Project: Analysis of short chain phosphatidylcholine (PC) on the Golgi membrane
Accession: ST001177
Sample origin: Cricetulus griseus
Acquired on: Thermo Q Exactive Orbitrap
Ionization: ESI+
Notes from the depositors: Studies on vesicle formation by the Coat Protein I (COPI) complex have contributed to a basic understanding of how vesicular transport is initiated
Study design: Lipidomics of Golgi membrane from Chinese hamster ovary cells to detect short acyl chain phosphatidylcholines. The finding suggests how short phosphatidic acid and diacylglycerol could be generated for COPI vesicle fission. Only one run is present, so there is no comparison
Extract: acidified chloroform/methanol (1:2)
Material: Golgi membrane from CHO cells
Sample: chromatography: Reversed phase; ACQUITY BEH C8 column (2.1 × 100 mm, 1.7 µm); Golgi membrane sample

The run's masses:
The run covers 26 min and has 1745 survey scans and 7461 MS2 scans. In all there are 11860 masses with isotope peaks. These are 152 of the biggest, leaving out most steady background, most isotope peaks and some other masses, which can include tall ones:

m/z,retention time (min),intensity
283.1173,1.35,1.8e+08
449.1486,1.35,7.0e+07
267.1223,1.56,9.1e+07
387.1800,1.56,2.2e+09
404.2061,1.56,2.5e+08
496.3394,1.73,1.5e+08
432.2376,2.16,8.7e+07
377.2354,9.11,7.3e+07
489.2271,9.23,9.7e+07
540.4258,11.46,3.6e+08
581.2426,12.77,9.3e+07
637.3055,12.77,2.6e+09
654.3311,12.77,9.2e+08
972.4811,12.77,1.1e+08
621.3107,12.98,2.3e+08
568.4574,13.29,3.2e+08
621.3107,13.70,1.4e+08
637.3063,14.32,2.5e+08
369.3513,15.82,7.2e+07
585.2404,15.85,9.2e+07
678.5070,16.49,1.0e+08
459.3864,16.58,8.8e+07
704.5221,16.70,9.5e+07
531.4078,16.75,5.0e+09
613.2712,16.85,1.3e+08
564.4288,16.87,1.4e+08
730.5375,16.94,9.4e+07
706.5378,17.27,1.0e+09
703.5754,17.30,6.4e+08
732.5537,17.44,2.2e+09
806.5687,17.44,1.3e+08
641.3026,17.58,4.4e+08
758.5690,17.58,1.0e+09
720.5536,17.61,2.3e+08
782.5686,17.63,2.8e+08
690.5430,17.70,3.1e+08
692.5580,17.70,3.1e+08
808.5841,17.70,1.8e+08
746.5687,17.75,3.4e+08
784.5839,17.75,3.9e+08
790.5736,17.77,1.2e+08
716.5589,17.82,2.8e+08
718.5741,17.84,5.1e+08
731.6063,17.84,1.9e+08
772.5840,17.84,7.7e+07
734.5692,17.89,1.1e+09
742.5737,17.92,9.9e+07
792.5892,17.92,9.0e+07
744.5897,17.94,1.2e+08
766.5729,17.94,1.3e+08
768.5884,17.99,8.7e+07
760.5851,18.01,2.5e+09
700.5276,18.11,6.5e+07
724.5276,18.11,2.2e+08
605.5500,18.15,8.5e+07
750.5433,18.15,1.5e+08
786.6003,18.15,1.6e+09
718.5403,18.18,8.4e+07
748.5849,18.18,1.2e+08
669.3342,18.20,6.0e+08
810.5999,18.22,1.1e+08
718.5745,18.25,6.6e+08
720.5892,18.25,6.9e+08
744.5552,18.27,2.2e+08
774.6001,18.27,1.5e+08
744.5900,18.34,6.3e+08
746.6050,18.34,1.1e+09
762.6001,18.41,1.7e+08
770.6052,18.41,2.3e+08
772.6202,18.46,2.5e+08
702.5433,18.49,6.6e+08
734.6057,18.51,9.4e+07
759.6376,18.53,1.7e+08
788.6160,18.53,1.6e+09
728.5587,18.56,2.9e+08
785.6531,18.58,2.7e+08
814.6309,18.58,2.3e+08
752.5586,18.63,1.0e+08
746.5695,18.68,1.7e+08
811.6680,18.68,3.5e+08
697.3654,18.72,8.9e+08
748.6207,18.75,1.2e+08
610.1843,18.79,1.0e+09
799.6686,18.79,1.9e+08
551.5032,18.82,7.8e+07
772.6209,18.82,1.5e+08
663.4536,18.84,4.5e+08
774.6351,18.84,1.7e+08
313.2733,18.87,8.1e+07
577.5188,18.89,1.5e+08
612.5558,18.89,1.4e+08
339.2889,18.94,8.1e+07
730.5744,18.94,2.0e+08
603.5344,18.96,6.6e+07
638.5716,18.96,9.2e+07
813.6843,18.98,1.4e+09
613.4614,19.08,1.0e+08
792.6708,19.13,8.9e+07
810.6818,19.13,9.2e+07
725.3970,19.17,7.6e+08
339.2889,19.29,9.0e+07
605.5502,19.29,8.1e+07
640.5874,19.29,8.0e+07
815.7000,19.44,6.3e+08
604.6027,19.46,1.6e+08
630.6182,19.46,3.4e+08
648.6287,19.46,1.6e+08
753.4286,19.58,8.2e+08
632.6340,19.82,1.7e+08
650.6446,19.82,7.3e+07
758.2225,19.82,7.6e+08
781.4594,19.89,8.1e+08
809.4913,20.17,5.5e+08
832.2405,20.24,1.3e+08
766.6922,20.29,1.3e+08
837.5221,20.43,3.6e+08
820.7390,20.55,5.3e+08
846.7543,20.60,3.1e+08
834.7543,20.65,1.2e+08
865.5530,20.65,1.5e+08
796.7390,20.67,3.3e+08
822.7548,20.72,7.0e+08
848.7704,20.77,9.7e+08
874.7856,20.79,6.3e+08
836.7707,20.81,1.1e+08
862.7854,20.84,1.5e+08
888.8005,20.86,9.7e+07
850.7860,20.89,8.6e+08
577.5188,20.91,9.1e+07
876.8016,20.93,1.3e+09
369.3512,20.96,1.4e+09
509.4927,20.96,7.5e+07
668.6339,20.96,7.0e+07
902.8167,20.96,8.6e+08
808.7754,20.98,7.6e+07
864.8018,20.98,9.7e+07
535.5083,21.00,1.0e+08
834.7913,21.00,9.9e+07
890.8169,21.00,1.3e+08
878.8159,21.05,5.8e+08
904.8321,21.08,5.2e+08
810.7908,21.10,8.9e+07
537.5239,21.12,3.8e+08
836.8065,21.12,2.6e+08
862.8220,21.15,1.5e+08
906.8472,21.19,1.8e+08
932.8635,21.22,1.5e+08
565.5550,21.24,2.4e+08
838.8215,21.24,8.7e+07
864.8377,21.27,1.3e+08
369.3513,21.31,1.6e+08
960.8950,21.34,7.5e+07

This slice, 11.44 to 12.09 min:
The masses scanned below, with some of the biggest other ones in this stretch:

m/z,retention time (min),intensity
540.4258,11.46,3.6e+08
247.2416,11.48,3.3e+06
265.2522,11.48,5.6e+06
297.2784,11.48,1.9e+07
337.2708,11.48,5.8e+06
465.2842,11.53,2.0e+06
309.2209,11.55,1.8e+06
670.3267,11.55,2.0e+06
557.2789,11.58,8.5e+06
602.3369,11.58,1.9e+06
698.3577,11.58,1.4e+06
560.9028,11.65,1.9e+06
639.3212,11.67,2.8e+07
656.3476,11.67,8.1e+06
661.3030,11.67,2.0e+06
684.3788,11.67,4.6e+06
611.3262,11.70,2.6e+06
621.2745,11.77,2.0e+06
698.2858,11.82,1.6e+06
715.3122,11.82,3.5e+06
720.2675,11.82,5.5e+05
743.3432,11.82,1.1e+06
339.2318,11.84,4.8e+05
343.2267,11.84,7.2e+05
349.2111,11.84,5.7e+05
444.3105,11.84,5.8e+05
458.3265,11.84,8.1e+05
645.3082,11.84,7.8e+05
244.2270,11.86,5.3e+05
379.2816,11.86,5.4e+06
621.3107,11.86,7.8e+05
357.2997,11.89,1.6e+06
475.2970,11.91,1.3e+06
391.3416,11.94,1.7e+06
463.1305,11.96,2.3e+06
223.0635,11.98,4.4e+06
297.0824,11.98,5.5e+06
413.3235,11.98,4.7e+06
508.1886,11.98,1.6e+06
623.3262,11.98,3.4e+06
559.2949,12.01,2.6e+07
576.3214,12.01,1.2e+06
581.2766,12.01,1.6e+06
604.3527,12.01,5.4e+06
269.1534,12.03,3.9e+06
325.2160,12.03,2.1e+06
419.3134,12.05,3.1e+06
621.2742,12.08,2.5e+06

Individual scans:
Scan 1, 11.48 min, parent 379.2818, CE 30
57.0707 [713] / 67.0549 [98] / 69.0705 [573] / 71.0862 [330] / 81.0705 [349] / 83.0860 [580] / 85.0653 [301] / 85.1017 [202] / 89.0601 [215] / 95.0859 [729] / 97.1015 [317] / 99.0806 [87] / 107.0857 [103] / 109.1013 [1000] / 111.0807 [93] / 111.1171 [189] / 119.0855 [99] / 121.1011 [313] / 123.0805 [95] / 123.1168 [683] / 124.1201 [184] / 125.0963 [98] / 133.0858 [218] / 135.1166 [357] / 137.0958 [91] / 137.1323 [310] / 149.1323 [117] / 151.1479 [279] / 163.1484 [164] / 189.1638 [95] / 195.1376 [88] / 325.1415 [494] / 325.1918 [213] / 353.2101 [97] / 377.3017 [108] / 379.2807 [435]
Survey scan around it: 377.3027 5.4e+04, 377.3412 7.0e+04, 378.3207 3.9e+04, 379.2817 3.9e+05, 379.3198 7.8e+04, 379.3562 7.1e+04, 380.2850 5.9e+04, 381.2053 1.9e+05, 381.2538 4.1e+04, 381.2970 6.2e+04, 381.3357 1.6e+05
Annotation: Likely formula C21H40O4 ([M+Na]+, ion C21H40NaO4+). (p = 0.84).
Peak assignments: 57.0707 C4H9+; 67.0549 C5H7+; 69.0705 C5H9+; 71.0862 C5H11+; 81.0705 C6H9+; 83.0860 C6H11+; 85.0653 C5H9O+; 85.1017 C6H13+; 95.0859 C7H11+; 97.1015 C7H13+; 99.0806 C6H11O+; 107.0857 C8H11+; 109.1013 C8H13+; 111.0807 C7H11O+; 111.1171 C8H15+; 119.0855 C9H11+; 121.1011 C9H13+; 123.0805 C8H11O+; 125.0963 C8H13O+; 135.1166 C10H15+; 137.0958 C9H13O+; 137.1323 C10H17+; 149.1323 C11H17+; 151.1479 C11H19+; 163.1484 C12H19+; 189.1638 C14H21+; 195.1376 C12H19O2+; 379.2807 C21H40NaO4+ precursor

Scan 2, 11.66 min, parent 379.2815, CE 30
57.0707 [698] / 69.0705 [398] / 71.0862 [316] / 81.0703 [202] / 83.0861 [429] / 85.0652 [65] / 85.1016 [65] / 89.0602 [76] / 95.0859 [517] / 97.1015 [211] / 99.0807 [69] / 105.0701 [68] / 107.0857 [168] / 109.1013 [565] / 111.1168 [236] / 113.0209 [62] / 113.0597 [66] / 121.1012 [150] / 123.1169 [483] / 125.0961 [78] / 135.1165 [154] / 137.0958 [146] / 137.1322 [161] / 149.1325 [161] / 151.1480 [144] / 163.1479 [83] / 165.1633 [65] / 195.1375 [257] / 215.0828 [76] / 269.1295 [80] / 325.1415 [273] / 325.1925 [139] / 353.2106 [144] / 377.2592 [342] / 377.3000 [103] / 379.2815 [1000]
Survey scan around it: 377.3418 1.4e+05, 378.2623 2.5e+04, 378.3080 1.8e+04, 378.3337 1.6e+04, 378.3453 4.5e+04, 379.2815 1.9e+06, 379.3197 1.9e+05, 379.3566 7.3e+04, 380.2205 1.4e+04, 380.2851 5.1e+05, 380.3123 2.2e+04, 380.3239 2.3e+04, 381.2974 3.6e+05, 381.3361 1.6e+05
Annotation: Likely formula C21H40O4 ([M+Na]+, ion C21H40NaO4+). (p = 0.82).
Peak assignments: 57.0707 C4H9+; 69.0705 C5H9+; 71.0862 C5H11+; 81.0703 C6H9+; 83.0861 C6H11+; 85.0652 C5H9O+; 85.1016 C6H13+; 95.0859 C7H11+; 97.1015 C7H13+; 99.0807 C6H11O+; 105.0701 C8H9+; 107.0857 C8H11+; 109.1013 C8H13+; 111.1168 C8H15+; 113.0209 C3H6NaO3+; 113.0597 C6H9O2+; 121.1012 C9H13+; 125.0961 C8H13O+; 135.1165 C10H15+; 137.0958 C9H13O+; 137.1322 C10H17+; 149.1325 C11H17+; 151.1480 C11H19+; 163.1479 C12H19+; 165.1633 C12H21+; 195.1375 C12H19O2+; 379.2815 C21H40NaO4+ precursor

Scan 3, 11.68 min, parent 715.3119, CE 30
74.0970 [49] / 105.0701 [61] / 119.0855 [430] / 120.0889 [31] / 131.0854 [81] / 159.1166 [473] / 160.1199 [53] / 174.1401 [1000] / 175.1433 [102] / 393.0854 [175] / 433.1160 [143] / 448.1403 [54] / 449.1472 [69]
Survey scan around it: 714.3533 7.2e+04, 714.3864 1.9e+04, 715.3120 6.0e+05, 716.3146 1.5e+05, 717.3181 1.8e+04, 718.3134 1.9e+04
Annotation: Fragments with one fitting formula: 159.1166 C12H15+, 131.0854 C10H11+, 119.0855 C9H11+, 105.0701 C8H9+.

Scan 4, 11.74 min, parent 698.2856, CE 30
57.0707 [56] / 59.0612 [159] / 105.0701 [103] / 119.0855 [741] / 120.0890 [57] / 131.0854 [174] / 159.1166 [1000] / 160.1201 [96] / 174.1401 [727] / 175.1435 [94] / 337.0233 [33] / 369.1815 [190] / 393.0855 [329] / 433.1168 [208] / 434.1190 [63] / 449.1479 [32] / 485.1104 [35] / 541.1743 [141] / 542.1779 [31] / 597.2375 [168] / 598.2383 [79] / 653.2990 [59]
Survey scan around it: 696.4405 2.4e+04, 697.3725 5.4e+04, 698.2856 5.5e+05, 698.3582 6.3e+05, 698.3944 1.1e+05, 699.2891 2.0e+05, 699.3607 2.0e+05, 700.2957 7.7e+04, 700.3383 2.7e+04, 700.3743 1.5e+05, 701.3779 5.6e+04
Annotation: Fragments with one fitting formula: 159.1166 C12H15+, 131.0854 C10H11+, 119.0855 C9H11+, 105.0701 C8H9+. The spectrum may be mixed.

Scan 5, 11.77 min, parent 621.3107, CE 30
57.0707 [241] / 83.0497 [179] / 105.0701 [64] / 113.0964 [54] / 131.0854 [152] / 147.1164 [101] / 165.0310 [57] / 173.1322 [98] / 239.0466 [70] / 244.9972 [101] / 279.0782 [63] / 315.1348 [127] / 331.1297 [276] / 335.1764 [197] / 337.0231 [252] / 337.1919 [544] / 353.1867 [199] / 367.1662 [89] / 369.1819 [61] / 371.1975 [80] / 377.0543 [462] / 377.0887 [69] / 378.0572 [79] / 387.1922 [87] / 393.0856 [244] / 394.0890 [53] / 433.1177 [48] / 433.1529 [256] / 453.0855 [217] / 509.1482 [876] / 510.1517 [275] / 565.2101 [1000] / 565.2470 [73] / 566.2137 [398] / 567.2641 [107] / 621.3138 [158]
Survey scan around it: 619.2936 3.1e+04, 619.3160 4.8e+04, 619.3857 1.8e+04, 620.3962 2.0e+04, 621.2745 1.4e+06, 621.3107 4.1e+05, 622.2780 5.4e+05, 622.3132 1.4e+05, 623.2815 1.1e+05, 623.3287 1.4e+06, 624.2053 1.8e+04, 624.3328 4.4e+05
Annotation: Fragments with one fitting formula: 173.1322 C13H17+, 131.0854 C10H11+, 113.0964 C7H13O+, 105.0701 C8H9+, 83.0497 C5H7O+. The spectrum may be mixed.

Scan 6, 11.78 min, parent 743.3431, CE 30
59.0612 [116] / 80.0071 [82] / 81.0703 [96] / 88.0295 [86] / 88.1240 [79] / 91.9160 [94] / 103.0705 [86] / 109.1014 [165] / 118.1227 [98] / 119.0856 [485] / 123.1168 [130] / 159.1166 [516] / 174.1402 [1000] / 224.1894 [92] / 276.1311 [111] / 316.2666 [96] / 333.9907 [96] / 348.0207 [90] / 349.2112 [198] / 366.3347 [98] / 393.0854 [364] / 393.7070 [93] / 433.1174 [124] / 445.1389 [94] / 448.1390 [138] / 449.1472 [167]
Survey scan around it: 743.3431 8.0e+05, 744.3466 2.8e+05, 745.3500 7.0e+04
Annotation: Fragments with one fitting formula: 159.1166 C12H15+, 119.0856 C9H11+, 118.1227 C6H16NO+, 109.1014 C8H13+, 81.0703 C6H9+.

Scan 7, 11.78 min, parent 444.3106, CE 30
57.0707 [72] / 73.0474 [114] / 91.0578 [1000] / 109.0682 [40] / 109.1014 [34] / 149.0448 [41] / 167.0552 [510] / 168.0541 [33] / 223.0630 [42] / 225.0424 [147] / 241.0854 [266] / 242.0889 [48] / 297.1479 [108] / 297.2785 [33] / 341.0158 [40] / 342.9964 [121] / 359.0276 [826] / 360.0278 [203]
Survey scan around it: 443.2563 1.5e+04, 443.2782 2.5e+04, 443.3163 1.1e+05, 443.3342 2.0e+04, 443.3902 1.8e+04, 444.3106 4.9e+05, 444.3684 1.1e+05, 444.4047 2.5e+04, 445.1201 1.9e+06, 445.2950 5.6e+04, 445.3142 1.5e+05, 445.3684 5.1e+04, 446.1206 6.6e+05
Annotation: Likely siloxane background ion. (p = 0.95)

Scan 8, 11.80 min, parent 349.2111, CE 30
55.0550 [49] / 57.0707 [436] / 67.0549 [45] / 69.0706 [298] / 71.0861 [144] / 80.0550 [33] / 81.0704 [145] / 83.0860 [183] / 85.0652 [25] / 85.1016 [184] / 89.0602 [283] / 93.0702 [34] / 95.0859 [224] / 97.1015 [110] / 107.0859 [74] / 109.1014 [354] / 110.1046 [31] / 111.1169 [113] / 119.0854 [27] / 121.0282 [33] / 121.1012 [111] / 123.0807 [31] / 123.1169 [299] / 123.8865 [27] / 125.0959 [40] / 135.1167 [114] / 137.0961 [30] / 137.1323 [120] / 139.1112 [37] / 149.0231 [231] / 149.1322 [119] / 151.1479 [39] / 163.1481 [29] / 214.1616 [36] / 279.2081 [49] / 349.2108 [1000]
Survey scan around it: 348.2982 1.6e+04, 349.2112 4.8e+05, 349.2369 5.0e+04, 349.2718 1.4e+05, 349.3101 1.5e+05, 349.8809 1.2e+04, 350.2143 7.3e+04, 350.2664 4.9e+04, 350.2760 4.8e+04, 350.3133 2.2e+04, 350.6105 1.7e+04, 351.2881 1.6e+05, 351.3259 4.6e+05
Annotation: Fragments with one fitting formula: 163.1481 C12H19+, 151.1479 C11H19+, 149.1322 C11H17+, 137.1323 C10H17+, 137.0961 C9H13O+, 135.1167 C10H15+, 123.0807 C8H11O+, 121.1012 C9H13+, 119.0854 C9H11+, 111.1169 C8H15+, 109.1014 C8H13+, 107.0859 C8H11+, 97.1015 C7H13+, 95.0859 C7H11+, 93.0702 C7H9+, 89.0602 C4H9O2+, 85.1016 C6H13+, 85.0652 C5H9O+, 83.0860 C6H11+, 81.0704 C6H9+, 71.0861 C5H11+, 69.0706 C5H9+, 67.0549 C5H7+. Possible markers: 89.0602 (polyethylene glycol unit).

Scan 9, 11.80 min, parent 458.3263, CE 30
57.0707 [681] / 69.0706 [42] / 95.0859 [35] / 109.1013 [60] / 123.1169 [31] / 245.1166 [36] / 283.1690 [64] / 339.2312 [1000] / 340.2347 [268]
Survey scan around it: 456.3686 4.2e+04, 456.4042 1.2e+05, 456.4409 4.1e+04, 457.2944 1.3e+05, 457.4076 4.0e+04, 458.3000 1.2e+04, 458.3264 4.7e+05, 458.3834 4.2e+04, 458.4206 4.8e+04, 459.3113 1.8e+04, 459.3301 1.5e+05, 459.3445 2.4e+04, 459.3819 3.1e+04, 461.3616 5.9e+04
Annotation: Tentative composition C28H44NO4+. (p = 0.51).
Peak assignments: 57.0707 C4H9+; 69.0706 C5H9+; 109.1013 C8H13+; 283.1690 C19H23O2+; 339.2312 C23H31O2+

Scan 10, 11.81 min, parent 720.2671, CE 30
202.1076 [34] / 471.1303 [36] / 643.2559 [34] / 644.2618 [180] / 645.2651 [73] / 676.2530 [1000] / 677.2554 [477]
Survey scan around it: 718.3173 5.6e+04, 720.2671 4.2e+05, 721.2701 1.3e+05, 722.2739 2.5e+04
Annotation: Unknown.

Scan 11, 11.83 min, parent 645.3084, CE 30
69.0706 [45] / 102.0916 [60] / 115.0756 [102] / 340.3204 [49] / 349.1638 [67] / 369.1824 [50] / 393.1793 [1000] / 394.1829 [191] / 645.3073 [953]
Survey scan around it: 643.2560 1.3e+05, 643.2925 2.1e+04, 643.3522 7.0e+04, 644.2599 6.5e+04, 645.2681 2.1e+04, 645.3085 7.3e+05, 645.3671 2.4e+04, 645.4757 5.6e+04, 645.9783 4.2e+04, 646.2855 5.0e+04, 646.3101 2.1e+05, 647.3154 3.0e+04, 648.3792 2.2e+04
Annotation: Fragments with one fitting formula: 115.0756 C6H11O2+, 102.0916 C5H12NO+.

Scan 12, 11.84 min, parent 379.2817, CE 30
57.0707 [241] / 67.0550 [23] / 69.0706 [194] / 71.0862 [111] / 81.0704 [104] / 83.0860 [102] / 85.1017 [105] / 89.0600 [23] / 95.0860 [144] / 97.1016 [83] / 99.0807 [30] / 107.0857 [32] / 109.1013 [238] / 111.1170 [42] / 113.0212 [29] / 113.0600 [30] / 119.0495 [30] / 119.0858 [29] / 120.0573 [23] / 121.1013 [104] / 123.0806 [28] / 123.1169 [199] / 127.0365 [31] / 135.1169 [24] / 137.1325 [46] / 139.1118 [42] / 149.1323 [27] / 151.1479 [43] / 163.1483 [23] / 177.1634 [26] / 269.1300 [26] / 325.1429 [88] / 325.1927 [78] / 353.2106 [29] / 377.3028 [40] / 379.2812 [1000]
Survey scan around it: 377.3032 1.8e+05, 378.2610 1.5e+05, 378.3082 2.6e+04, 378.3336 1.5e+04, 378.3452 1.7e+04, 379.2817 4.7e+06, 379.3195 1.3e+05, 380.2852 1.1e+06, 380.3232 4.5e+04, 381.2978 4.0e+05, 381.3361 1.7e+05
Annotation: Likely formula C21H40O4 ([M+Na]+, ion C21H40NaO4+). (p = 0.83).
Peak assignments: 57.0707 C4H9+; 67.0550 C5H7+; 69.0706 C5H9+; 71.0862 C5H11+; 81.0704 C6H9+; 83.0860 C6H11+; 85.1017 C6H13+; 95.0860 C7H11+; 97.1016 C7H13+; 99.0807 C6H11O+; 107.0857 C8H11+; 109.1013 C8H13+; 111.1170 C8H15+; 113.0212 C3H6NaO3+; 113.0600 C6H9O2+; 119.0495 C8H7O+; 119.0858 C9H11+; 121.1013 C9H13+; 123.0806 C8H11O+; 127.0365 C4H8NaO3+; 135.1169 C10H15+; 137.1325 C10H17+; 139.1118 C9H15O+; 149.1323 C11H17+; 151.1479 C11H19+; 163.1483 C12H19+; 177.1634 C13H21+; 379.2812 C21H40NaO4+ precursor

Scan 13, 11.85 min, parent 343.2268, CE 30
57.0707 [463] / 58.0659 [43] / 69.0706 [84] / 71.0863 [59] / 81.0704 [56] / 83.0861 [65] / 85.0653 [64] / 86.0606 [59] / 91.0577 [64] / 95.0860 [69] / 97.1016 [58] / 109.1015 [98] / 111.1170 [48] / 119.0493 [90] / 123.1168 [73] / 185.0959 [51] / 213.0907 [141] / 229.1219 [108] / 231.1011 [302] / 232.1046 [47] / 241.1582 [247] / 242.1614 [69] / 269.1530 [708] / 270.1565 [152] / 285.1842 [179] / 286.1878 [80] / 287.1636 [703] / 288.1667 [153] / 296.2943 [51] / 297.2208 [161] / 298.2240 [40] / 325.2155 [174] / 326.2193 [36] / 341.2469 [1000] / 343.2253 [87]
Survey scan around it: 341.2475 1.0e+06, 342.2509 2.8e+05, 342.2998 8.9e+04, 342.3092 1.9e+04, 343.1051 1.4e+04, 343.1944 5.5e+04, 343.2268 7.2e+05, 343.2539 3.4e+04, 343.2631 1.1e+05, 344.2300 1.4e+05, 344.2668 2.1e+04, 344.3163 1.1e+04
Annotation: Likely formula C22H30O3 ([M+H]+, ion C22H31O3+).

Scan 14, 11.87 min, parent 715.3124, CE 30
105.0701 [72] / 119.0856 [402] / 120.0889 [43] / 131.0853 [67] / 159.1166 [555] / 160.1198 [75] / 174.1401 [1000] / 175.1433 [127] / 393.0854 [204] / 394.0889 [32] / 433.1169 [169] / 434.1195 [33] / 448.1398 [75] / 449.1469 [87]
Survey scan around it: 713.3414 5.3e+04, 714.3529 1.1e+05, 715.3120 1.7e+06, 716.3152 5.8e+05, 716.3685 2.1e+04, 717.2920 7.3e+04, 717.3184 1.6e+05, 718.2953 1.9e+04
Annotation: Fragments with one fitting formula: 159.1166 C12H15+, 131.0853 C10H11+, 119.0856 C9H11+, 105.0701 C8H9+.

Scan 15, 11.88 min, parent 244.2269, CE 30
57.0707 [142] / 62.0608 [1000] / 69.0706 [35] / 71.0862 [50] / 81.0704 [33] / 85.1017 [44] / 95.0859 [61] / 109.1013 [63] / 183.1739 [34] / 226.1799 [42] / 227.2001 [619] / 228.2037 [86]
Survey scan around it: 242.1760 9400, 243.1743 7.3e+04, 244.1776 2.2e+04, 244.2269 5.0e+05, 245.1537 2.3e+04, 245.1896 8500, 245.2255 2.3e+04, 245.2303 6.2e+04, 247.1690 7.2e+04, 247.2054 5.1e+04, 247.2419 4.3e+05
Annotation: [M+H]+ of N-lauroylethanolamine (C14H29NO2); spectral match. CCCCCCCCCCCC(=O)NCCO Chain, branch and double-bond positions are not determined. Class: Organic nitrogen compounds / Organonitrogen compounds.
Peak assignments: 57.0707 C4H9+; 62.0608 C2H8NO+; 71.0862 C5H11+; 81.0704 C6H9+; 95.0859 C7H11+; 109.1013 C8H13+; 183.1739 C12H23O+; 227.2001 C14H27O2+

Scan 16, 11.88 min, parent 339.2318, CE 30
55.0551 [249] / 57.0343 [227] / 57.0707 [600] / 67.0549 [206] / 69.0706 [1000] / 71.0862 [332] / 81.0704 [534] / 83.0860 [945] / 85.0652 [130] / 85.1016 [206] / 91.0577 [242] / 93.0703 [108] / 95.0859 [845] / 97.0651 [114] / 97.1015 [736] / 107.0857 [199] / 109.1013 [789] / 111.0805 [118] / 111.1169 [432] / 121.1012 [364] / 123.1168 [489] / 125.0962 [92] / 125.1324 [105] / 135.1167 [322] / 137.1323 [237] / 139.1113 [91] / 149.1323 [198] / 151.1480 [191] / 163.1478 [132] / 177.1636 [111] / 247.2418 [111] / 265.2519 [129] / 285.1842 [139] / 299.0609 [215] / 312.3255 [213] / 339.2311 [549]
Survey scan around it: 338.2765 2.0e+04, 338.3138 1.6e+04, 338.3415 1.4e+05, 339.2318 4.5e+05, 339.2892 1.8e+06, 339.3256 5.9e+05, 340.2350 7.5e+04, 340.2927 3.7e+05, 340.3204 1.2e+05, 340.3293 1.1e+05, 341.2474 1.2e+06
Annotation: Comes out with scan 9, which has this ion among its fragments, so it may be a piece broken off in the ion source. From this scan alone: Tentative composition C23H31O2+. This spectrum alone may not be enough to confirm it. (p = 0.59) The spectrum may be mixed.
Peak assignments: 55.0551 C4H7+; 57.0343 C3H5O+; 57.0707 C4H9+; 67.0549 C5H7+; 69.0706 C5H9+; 71.0862 C5H11+; 81.0704 C6H9+; 83.0860 C6H11+; 85.0652 C5H9O+; 85.1016 C6H13+; 93.0703 C7H9+; 95.0859 C7H11+; 97.0651 C6H9O+; 97.1015 C7H13+; 107.0857 C8H11+; 109.1013 C8H13+; 111.0805 C7H11O+; 111.1169 C8H15+; 121.1012 C9H13+; 125.0962 C8H13O+; 125.1324 C9H17+; 135.1167 C10H15+; 137.1323 C10H17+; 139.1113 C9H15O+; 149.1323 C11H17+; 151.1480 C11H19+; 163.1478 C12H19+; 177.1636 C13H21+; 339.2311 C23H31O2+ precursor

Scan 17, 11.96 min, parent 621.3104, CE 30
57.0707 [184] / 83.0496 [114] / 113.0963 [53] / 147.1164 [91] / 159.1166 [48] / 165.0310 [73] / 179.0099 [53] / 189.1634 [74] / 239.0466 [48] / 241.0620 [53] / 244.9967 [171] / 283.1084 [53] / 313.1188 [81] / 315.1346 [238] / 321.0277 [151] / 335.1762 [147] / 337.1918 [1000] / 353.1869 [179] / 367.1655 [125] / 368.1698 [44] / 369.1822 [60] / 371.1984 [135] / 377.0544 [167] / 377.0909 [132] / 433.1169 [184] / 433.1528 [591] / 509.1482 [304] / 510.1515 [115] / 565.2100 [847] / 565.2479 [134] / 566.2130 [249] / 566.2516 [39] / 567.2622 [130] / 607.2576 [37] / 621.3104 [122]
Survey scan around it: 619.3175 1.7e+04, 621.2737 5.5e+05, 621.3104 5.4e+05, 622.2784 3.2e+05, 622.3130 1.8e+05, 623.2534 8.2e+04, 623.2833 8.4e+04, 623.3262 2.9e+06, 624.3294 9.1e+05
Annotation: Fragments with one fitting formula: 113.0963 C7H13O+, 83.0496 C5H7O+. The spectrum may be mixed.

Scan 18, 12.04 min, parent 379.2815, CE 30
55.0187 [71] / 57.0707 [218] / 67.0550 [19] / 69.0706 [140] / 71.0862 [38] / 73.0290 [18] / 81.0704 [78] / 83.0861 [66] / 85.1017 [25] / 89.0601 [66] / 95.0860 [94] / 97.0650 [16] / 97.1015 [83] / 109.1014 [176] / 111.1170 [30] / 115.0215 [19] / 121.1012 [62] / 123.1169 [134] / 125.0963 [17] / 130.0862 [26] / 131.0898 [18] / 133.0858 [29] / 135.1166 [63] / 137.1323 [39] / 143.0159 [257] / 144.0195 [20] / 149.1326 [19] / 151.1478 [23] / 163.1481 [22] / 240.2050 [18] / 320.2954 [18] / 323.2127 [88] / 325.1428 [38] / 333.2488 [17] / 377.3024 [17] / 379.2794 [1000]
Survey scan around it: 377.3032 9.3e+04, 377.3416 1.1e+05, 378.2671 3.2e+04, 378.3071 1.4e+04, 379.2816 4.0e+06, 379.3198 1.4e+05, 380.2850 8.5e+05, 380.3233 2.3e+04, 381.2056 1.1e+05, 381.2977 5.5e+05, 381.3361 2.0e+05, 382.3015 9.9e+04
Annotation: Fragments with one fitting formula: 163.1481 C12H19+, 151.1478 C11H19+, 149.1326 C11H17+, 137.1323 C10H17+, 135.1166 C10H15+, 133.0858 C6H13O3+, 130.0862 C6H12NO2+, 125.0963 C8H13O+, 121.1012 C9H13+, 111.1170 C8H15+, 109.1014 C8H13+, 97.1015 C7H13+, 97.0650 C6H9O+, 95.0860 C7H11+, 89.0601 C4H9O2+, 85.1017 C6H13+, 83.0861 C6H11+, 81.0704 C6H9+, 73.0290 C3H5O2+, 71.0862 C5H11+, 69.0706 C5H9+. Possible markers: 89.0601 (polyethylene glycol unit).

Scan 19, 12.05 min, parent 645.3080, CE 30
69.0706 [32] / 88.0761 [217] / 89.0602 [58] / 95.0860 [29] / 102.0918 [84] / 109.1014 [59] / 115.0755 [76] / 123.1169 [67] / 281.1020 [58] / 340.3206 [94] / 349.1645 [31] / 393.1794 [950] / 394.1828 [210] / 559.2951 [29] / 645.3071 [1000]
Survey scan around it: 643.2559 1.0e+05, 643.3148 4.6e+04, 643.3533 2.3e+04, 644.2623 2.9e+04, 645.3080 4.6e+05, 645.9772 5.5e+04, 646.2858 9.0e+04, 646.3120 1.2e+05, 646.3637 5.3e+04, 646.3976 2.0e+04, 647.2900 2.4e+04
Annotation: Fragments with one fitting formula: 115.0755 C6H11O2+, 109.1014 C8H13+, 102.0918 C5H12NO+, 89.0602 C4H9O2+, 88.0761 C4H10NO+.

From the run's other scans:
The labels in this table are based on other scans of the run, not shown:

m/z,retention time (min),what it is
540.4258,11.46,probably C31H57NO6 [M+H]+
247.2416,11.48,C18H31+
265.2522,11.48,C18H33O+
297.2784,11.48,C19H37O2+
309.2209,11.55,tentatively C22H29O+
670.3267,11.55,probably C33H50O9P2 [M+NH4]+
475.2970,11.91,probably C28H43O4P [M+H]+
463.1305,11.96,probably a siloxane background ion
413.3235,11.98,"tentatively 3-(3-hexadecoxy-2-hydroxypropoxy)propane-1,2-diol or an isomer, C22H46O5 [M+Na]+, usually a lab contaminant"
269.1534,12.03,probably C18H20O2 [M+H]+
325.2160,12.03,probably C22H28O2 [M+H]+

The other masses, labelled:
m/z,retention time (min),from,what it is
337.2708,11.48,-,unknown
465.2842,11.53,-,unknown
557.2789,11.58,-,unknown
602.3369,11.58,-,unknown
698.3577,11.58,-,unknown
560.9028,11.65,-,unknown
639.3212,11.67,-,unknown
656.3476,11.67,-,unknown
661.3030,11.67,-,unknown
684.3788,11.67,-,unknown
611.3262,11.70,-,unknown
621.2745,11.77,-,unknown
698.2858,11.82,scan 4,unknown
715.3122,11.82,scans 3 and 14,unknown
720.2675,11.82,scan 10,unknown
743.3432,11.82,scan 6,unknown
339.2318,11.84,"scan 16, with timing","C23H31O2+, probably an in-source fragment of the molecule that gives 458.3265 (tentatively C28H44NO4+)"
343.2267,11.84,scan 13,probably C22H30O3 [M+H]+
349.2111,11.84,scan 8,unknown
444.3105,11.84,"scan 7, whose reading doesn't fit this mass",unknown
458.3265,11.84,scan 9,tentatively C28H44NO4+
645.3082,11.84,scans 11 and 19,unknown
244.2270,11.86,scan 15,"putatively N-lauroylethanolamine or an isomer, C14H29NO2 [M+H]+"
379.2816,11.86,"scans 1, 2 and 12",probably C21H40O4 [M+Na]+
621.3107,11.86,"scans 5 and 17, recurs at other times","unknown (perhaps background, or a peak's tail)"
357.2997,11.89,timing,probably [M+H]+ of the molecule that gives 379.2816 (C21H40O4)
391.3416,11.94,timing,"probably [M+H]+ of the molecule that gives 413.3235 (C22H46O5), usually a lab contaminant"
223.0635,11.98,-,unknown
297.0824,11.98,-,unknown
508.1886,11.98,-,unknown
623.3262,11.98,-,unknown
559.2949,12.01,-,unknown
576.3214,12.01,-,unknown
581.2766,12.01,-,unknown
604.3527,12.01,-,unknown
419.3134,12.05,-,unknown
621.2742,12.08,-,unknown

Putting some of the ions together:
- At 11.86 min, 2 masses probably come from one molecule, C21H40O4: 379.2816 [M+Na]+ and 357.2997 [M+H]+.
- At 11.98 min, 2 masses probably come from one molecule, tentatively 3-(3-hexadecoxy-2-hydroxypropoxy)propane-1,2-diol or an isomer (C22H46O5), usually a lab contaminant: 413.3235 [M+Na]+ and 391.3416 [M+H]+.